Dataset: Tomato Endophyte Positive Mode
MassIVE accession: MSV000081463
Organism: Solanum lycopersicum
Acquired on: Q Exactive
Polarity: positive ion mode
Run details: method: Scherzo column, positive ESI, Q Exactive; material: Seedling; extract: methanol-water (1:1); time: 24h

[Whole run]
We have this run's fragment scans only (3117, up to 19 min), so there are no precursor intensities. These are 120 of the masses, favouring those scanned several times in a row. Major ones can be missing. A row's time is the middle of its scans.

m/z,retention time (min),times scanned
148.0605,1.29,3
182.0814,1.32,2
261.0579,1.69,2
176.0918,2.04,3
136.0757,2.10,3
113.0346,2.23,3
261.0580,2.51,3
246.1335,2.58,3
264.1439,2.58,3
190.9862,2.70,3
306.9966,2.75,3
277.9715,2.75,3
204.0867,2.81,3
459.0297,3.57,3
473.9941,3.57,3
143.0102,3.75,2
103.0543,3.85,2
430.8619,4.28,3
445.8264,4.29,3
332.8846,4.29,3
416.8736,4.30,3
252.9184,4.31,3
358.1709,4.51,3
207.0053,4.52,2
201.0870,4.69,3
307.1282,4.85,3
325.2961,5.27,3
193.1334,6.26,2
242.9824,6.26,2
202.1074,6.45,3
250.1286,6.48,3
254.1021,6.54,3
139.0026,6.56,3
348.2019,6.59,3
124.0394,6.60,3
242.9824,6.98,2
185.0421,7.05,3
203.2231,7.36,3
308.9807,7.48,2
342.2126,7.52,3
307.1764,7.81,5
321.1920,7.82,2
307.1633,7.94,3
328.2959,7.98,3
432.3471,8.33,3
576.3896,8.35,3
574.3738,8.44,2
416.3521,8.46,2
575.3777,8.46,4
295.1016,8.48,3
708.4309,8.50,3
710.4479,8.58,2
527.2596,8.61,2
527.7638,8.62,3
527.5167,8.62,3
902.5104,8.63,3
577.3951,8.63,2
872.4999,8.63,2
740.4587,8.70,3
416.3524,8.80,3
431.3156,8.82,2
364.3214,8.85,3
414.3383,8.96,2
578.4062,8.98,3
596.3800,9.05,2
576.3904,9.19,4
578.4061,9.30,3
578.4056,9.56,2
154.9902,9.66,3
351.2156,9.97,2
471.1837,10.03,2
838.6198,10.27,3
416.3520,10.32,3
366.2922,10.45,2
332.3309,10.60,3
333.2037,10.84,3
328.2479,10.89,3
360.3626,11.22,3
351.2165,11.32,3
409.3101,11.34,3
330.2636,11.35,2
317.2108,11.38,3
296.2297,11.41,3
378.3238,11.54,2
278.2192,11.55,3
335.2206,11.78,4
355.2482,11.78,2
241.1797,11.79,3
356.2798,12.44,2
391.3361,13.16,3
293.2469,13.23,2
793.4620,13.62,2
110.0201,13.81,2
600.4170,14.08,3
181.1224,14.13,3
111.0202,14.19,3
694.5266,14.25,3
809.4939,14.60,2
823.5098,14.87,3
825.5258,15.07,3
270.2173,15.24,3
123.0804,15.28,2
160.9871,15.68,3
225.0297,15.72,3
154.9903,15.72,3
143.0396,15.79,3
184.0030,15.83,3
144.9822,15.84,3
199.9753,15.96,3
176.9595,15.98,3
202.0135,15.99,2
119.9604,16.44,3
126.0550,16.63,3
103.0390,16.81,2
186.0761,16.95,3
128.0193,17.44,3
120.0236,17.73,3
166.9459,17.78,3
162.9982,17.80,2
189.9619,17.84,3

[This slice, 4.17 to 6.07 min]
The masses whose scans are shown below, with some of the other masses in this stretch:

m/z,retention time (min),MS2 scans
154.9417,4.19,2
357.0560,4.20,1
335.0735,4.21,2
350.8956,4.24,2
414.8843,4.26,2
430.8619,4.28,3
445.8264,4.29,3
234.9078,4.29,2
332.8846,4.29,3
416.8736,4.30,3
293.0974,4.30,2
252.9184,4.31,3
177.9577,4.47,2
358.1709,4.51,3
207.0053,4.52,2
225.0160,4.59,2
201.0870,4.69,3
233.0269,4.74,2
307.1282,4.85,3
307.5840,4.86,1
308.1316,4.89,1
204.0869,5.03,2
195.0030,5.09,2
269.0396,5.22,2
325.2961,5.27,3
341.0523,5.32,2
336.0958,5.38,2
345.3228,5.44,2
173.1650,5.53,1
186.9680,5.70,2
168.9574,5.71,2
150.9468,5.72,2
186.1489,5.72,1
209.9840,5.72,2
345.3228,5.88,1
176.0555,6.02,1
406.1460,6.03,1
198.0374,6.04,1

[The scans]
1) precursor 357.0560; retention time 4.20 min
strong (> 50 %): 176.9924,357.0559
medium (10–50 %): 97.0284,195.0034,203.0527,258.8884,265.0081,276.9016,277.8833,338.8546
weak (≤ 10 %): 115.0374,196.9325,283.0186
Likely formula C9H19O11P ([M+Na]+, ion C9H19NaO11P+). Estimated probability 0.97.
Annotated peaks:
357.0559 C9H19NaO11P+ (precursor)
283.0186 C6H13NaO9P+
265.0081 C6H11NaO8P+
203.0527 C6H12NaO6+
195.0034 C3H9NaO6P+
176.9924 C3H7NaO5P+
115.0374 C3H8NaO3+
97.0284 C5H5O2+
Candidates for C9H19O11P [M+Na]+, with the chance of each:
Glycerylphosphoinositol, O=P(O)(OCC(O)CO)OC1C(O)C(O)C(O)C(O)C1O, p=0.40
O=P(O)(OC(CO)CO)OC1C(O)C(O)C(O)C(O)C1O (in silico), p=0.05
O=P(O)(OCC(O)CO)OC1OC(CO)C(O)C(O)C1O, p=0.04
other, p=0.51

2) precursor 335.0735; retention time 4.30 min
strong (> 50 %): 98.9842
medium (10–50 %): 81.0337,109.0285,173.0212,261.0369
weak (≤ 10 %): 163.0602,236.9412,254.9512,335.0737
Appears at about the same time as scan 1, and the two masses fit one molecule, C9H19O11P, as [M+Na]+ there and [M+H]+ here. The ion is then C9H20O11P+.
Annotated peaks:
335.0737 C9H20O11P+ (precursor)
261.0369 C6H14O9P+
173.0212 C3H10O6P+
163.0602 C6H11O5+
109.0285 C6H5O2+
98.9842 H4O4P+
81.0337 C5H5O+
Candidates for C9H19O11P [M+H]+, with the chance of each:
Glycerylphosphoinositol, O=P(O)(OCC(O)CO)OC1C(O)C(O)C(O)C(O)C1O, p=0.39
O=P(O)(OCC(O)CO)OC1OC(CO)C(O)C(O)C1O, p=0.04
O=P(O)(OC(CO)CO)OC1C(O)C(O)C(O)C(O)C1O (in silico), p=0.03
other, p=0.54

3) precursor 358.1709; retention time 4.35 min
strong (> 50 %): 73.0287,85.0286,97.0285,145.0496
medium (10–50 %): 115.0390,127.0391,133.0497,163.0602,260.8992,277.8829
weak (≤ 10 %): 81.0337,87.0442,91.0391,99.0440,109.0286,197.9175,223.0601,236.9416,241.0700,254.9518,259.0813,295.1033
Likely formula C13H24O10 ([M+NH4]+, ion C13H28NO10+). Estimated probability 0.99.
Annotated peaks:
295.1033 C11H19O9+
259.0813 C11H15O7+
241.0700 C11H13O6+
163.0602 C6H11O5+
145.0496 C6H9O4+
133.0497 C5H9O4+
127.0391 C6H7O3+
115.0390 C5H7O3+
109.0286 C6H5O2+
99.0440 C5H7O2+
97.0285 C5H5O2+
91.0391 C3H7O3+
87.0442 C4H7O2+
85.0286 C4H5O2+
81.0337 C5H5O+
73.0287 C3H5O2+
Candidates for C13H24O10 [M+NH4]+, with the chance of each:
Gaultherioside, CCOC1OC(COC2OCC(O)C(O)C2O)C(O)C(O)C1O, p=0.56
CCOC1OCC(O)C(O)C1OC1OC(CO)C(O)C(O)C1O, p=0.04
other, p=0.40

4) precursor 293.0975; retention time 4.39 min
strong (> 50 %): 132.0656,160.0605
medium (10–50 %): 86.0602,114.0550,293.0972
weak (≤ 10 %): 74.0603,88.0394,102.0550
C10H16N2O8, seen as [M+H]+. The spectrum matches EDTA, O=C(O)CN(CCN(CC(=O)O)CC(=O)O)CC(=O)O (MSI level 2). A positional isomer or stereoisomer could give the same spectrum.
Annotated peaks:
293.0972 C10H17N2O8+ (precursor)
160.0605 C6H10NO4+ (*CCN(CC(=O)O)CC(=O)O)
132.0656 C5H10NO3+
114.0550 C5H8NO2+
102.0550 C4H8NO2+
88.0394 C3H6NO2+
86.0602 C4H8NO+
74.0603 C3H8NO+

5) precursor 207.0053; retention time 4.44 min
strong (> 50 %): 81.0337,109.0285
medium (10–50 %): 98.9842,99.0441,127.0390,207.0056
The ion is C6H8O6P+. Estimated probability 1.00.
Annotated peaks:
207.0056 C6H8O6P+ (precursor)
127.0390 C6H7O3+
109.0285 C6H5O2+
99.0441 C5H7O2+
98.9842 H4O4P+
81.0337 C5H5O+

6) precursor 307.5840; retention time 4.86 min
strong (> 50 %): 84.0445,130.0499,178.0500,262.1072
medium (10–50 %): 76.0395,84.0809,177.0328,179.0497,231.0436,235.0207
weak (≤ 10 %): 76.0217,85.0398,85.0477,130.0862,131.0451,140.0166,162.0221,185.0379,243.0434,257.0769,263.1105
By mass alone: 84.0809 C5H10N+, 84.0445 C4H6NO+, 76.0395 C2H6NO2+.

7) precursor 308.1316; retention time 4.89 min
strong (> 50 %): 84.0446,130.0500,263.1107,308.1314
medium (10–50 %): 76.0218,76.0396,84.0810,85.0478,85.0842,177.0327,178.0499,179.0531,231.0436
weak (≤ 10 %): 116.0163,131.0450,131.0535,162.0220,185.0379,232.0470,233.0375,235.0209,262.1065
Neutral losses: CH3NO to 263.1107. Formula candidates: C16H22NO3S+, score 0.73. If right, neutral C16H21NO3S, [M+H]+. Assuming C16H22NO3S+: fragments: 263.1107 C15H19O2S+, 179.0531 C10H11OS+, 178.0499 C9H8NO3+, 162.0220 C5H8NO3S+, 130.0500 C5H8NO3+, 116.0163 C4H6NOS+, 84.0810 C5H10N+, 84.0446 C4H6NO+, 76.0396 C2H6NO2+, 76.0218 C2H6NS+.

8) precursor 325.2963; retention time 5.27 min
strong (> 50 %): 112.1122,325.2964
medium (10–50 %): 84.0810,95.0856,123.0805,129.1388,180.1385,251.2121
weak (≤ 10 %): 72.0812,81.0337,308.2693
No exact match. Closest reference: FA 8:2;O amide of spermine ([M+H-H2O]+ 323.2805), shifted by +2.0157 (+H2). Ion formula C18H37N4O+. Most simply two more hydrogens (a reduced form), position undetermined.
Annotated peaks:
325.2964 C18H37N4O+ (precursor)
251.2121 C15H27N2O+
180.1385 C11H18NO+
129.1388 C7H17N2+
123.0805 C8H11O+
112.1122 C7H14N+
95.0856 C7H11+
84.0810 C5H10N+
72.0812 C4H10N+

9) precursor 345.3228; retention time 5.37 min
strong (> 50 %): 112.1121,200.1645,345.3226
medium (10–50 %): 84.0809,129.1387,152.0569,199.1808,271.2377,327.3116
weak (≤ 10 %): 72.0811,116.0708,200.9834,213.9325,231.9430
Likely formula C18H40N4O2 ([M+H]+, ion C18H41N4O2+). Estimated probability 0.96.
Annotated peaks:
345.3226 C18H41N4O2+ (precursor)
327.3116 C18H39N4O+
271.2377 C15H31N2O2+
200.1645 C11H22NO2+
199.1808 C11H23N2O+
129.1387 C7H17N2+
116.0708 C5H10NO2+
112.1121 C7H14N+
84.0809 C5H10N+
72.0811 C4H10N+
Candidates for C18H40N4O2 [M+H]+, with the chance of each:
CCCCCC(O)CC(=O)NCCCNCCCCNCCCN (in silico), p=0.20
other, p=0.80

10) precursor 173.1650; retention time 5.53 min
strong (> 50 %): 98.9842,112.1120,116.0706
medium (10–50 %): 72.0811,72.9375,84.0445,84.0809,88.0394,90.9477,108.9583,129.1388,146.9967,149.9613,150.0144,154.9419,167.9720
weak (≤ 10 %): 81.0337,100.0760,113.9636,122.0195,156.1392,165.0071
Ion formula probably C9H21N2O+.

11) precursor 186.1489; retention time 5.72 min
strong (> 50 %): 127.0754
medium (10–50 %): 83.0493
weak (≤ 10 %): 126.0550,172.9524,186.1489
Likely formula C10H20NO2 ([M]+, ion C10H20NO2+). Estimated probability 0.95.
Annotated peaks:
186.1489 C10H20NO2+ (precursor)
127.0754 C7H11O2+
83.0493 C5H7O+

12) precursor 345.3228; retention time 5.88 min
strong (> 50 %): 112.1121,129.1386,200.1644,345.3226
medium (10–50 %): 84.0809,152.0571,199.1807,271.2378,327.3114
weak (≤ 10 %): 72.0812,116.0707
Likely formula C18H40N4O2 ([M+H]+, ion C18H41N4O2+). Estimated probability 0.98.
Annotated peaks:
345.3226 C18H41N4O2+ (precursor)
327.3114 C18H39N4O+
271.2378 C15H31N2O2+
200.1644 C11H22NO2+
199.1807 C11H23N2O+
129.1386 C7H17N2+
116.0707 C5H10NO2+
112.1121 C7H14N+
84.0809 C5H10N+
72.0812 C4H10N+
Candidates for C18H40N4O2 [M+H]+, with the chance of each:
CCCCCC(O)CC(=O)NCCCNCCCCNCCCN (in silico), p=0.20
other, p=0.80

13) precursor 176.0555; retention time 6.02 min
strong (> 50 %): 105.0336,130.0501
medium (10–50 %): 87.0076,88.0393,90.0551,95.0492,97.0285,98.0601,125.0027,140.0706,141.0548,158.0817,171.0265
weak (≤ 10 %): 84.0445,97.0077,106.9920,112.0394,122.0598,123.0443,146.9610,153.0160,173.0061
Likely formula C6H9NO5 ([M+H]+, ion C6H10NO5+). Estimated probability 0.93. Class: Carboxylic acids and derivatives.
Annotated peaks:
130.0501 C5H8NO3+
112.0394 C5H6NO2+
98.0601 C5H8NO+
97.0285 C5H5O2+
90.0551 C3H8NO2+
88.0393 C3H6NO2+
87.0076 C3H3O3+
84.0445 C4H6NO+
Candidates for C6H9NO5 [M+H]+, with the chance of each:
Alanine, N-(carboxyacetyl)-, CC(NC(=O)CC(=O)O)C(=O)O, p=0.48
3-hydroxy-2-(2-oxopropanoylamino)propanoic acid, CC(=O)C(=O)NC(CO)C(=O)O, p=0.04
other, p=0.48

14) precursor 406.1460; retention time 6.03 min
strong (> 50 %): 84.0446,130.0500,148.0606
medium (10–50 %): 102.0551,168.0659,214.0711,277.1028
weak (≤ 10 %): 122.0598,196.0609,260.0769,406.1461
[M+H]+ of C15H23N3O10; best candidate, uncertain: H-gamma-Glu-gamma-Glu-Glu-OH, NC(CCC(=O)NC(CCC(=O)NC(CCC(=O)O)C(=O)O)C(=O)O)C(=O)O. Estimated probability 0.56.
Annotated peaks:
406.1461 C15H24N3O10+ (precursor)
277.1028 C10H17N2O7+
260.0769 C10H14NO7+
214.0711 C9H12NO5+
196.0609 C9H10NO4+
168.0659 C8H10NO3+
148.0606 C5H10NO4+
130.0500 C5H8NO3+
122.0598 C7H8NO+
102.0551 C4H8NO2+
84.0446 C4H6NO+
Candidates for C15H23N3O10 [M+H]+, with the chance of each:
H-gamma-Glu-gamma-Glu-Glu-OH, NC(CCC(=O)NC(CCC(=O)NC(CCC(=O)O)C(=O)O)C(=O)O)C(=O)O, p=0.56
H-Glu-Glu-Glu-OH, NC(CCC(=O)O)C(=O)NC(CCC(=O)O)C(=O)NC(CCC(=O)O)C(=O)O, p=0.06
NC(CCC(=O)NC(CCC(=O)O)C(=O)NC(CCC(=O)O)C(=O)O)C(=O)O, p=0.05
NC(CCC(=O)O)C(=O)NC(CCC(=O)NC(CCC(=O)O)C(=O)O)C(=O)O, p=0.03
other, p=0.30

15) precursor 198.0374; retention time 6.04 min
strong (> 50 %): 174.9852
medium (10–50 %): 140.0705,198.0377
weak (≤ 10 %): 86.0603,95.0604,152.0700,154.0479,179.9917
Comes out with scan 13, and the two masses fit one molecule, C6H9NO5, as [M+H]+ there and [M+Na]+ here. The ion is then C6H9NNaO5+.

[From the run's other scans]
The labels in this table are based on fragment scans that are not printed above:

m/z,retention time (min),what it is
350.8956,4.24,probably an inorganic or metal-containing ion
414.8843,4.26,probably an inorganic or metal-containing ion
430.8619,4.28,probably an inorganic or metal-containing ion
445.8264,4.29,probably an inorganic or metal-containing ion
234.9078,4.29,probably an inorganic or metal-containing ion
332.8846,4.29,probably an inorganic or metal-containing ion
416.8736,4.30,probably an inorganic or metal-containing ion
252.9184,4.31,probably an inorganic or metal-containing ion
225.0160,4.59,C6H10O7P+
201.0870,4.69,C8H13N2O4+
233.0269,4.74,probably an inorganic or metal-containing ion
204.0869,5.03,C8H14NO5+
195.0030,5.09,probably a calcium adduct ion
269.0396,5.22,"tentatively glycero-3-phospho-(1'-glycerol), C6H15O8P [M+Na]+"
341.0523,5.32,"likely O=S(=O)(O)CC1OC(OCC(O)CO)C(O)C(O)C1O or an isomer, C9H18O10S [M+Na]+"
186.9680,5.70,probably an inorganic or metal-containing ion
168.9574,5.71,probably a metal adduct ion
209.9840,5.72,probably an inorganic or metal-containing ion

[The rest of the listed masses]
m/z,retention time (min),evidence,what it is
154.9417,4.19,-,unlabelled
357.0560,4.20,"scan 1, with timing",probably [M+Na]+ of the molecule that gives 335.0735 (C9H19O11P)
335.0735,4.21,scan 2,probably C9H19O11P [M+H]+
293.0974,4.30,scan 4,"putatively EDTA, C10H16N2O8 [M+H]+, usually a lab contaminant"
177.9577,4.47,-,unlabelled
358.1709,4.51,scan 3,probably C13H24O10 [M+NH4]+
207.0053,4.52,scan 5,C6H8O6P+
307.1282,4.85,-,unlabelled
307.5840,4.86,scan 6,unlabelled
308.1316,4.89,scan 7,unlabelled
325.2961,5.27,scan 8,C18H37N4O+
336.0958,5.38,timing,probably [M+NH4]+ of the molecule that gives 341.0523 (likely O=S(=O)(O)CC1OC(OCC(O)CO)C(O)C(O)C1O or an isomer)
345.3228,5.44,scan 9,probably C18H40N4O2 [M+H]+
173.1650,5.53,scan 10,tentatively C9H21N2O+
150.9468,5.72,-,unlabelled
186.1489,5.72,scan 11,probably C10H20NO2 [M]+
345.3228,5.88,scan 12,probably C18H40N4O2 [M+H]+
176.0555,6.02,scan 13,probably C6H9NO5 [M+H]+
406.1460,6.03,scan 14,"tentatively H-gamma-Glu-gamma-Glu-Glu-OH, C15H23N3O10 [M+H]+"
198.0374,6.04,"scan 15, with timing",probably [M+Na]+ of the molecule that gives 176.0555 (C6H9NO5)

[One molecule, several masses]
- At 4.21 min, 2 masses probably come from one molecule, C9H19O11P: 335.0735 [M+H]+ and 357.0560 [M+Na]+.
- At 5.32 min, 2 masses probably come from one molecule, likely O=S(=O)(O)CC1OC(OCC(O)CO)C(O)C(O)C1O or an isomer (C9H18O10S): 341.0523 [M+Na]+ and 336.0958 [M+NH4]+.
- At 6.02 min, 2 masses probably come from one molecule, C6H9NO5: 176.0555 [M+H]+ and 198.0374 [M+Na]+.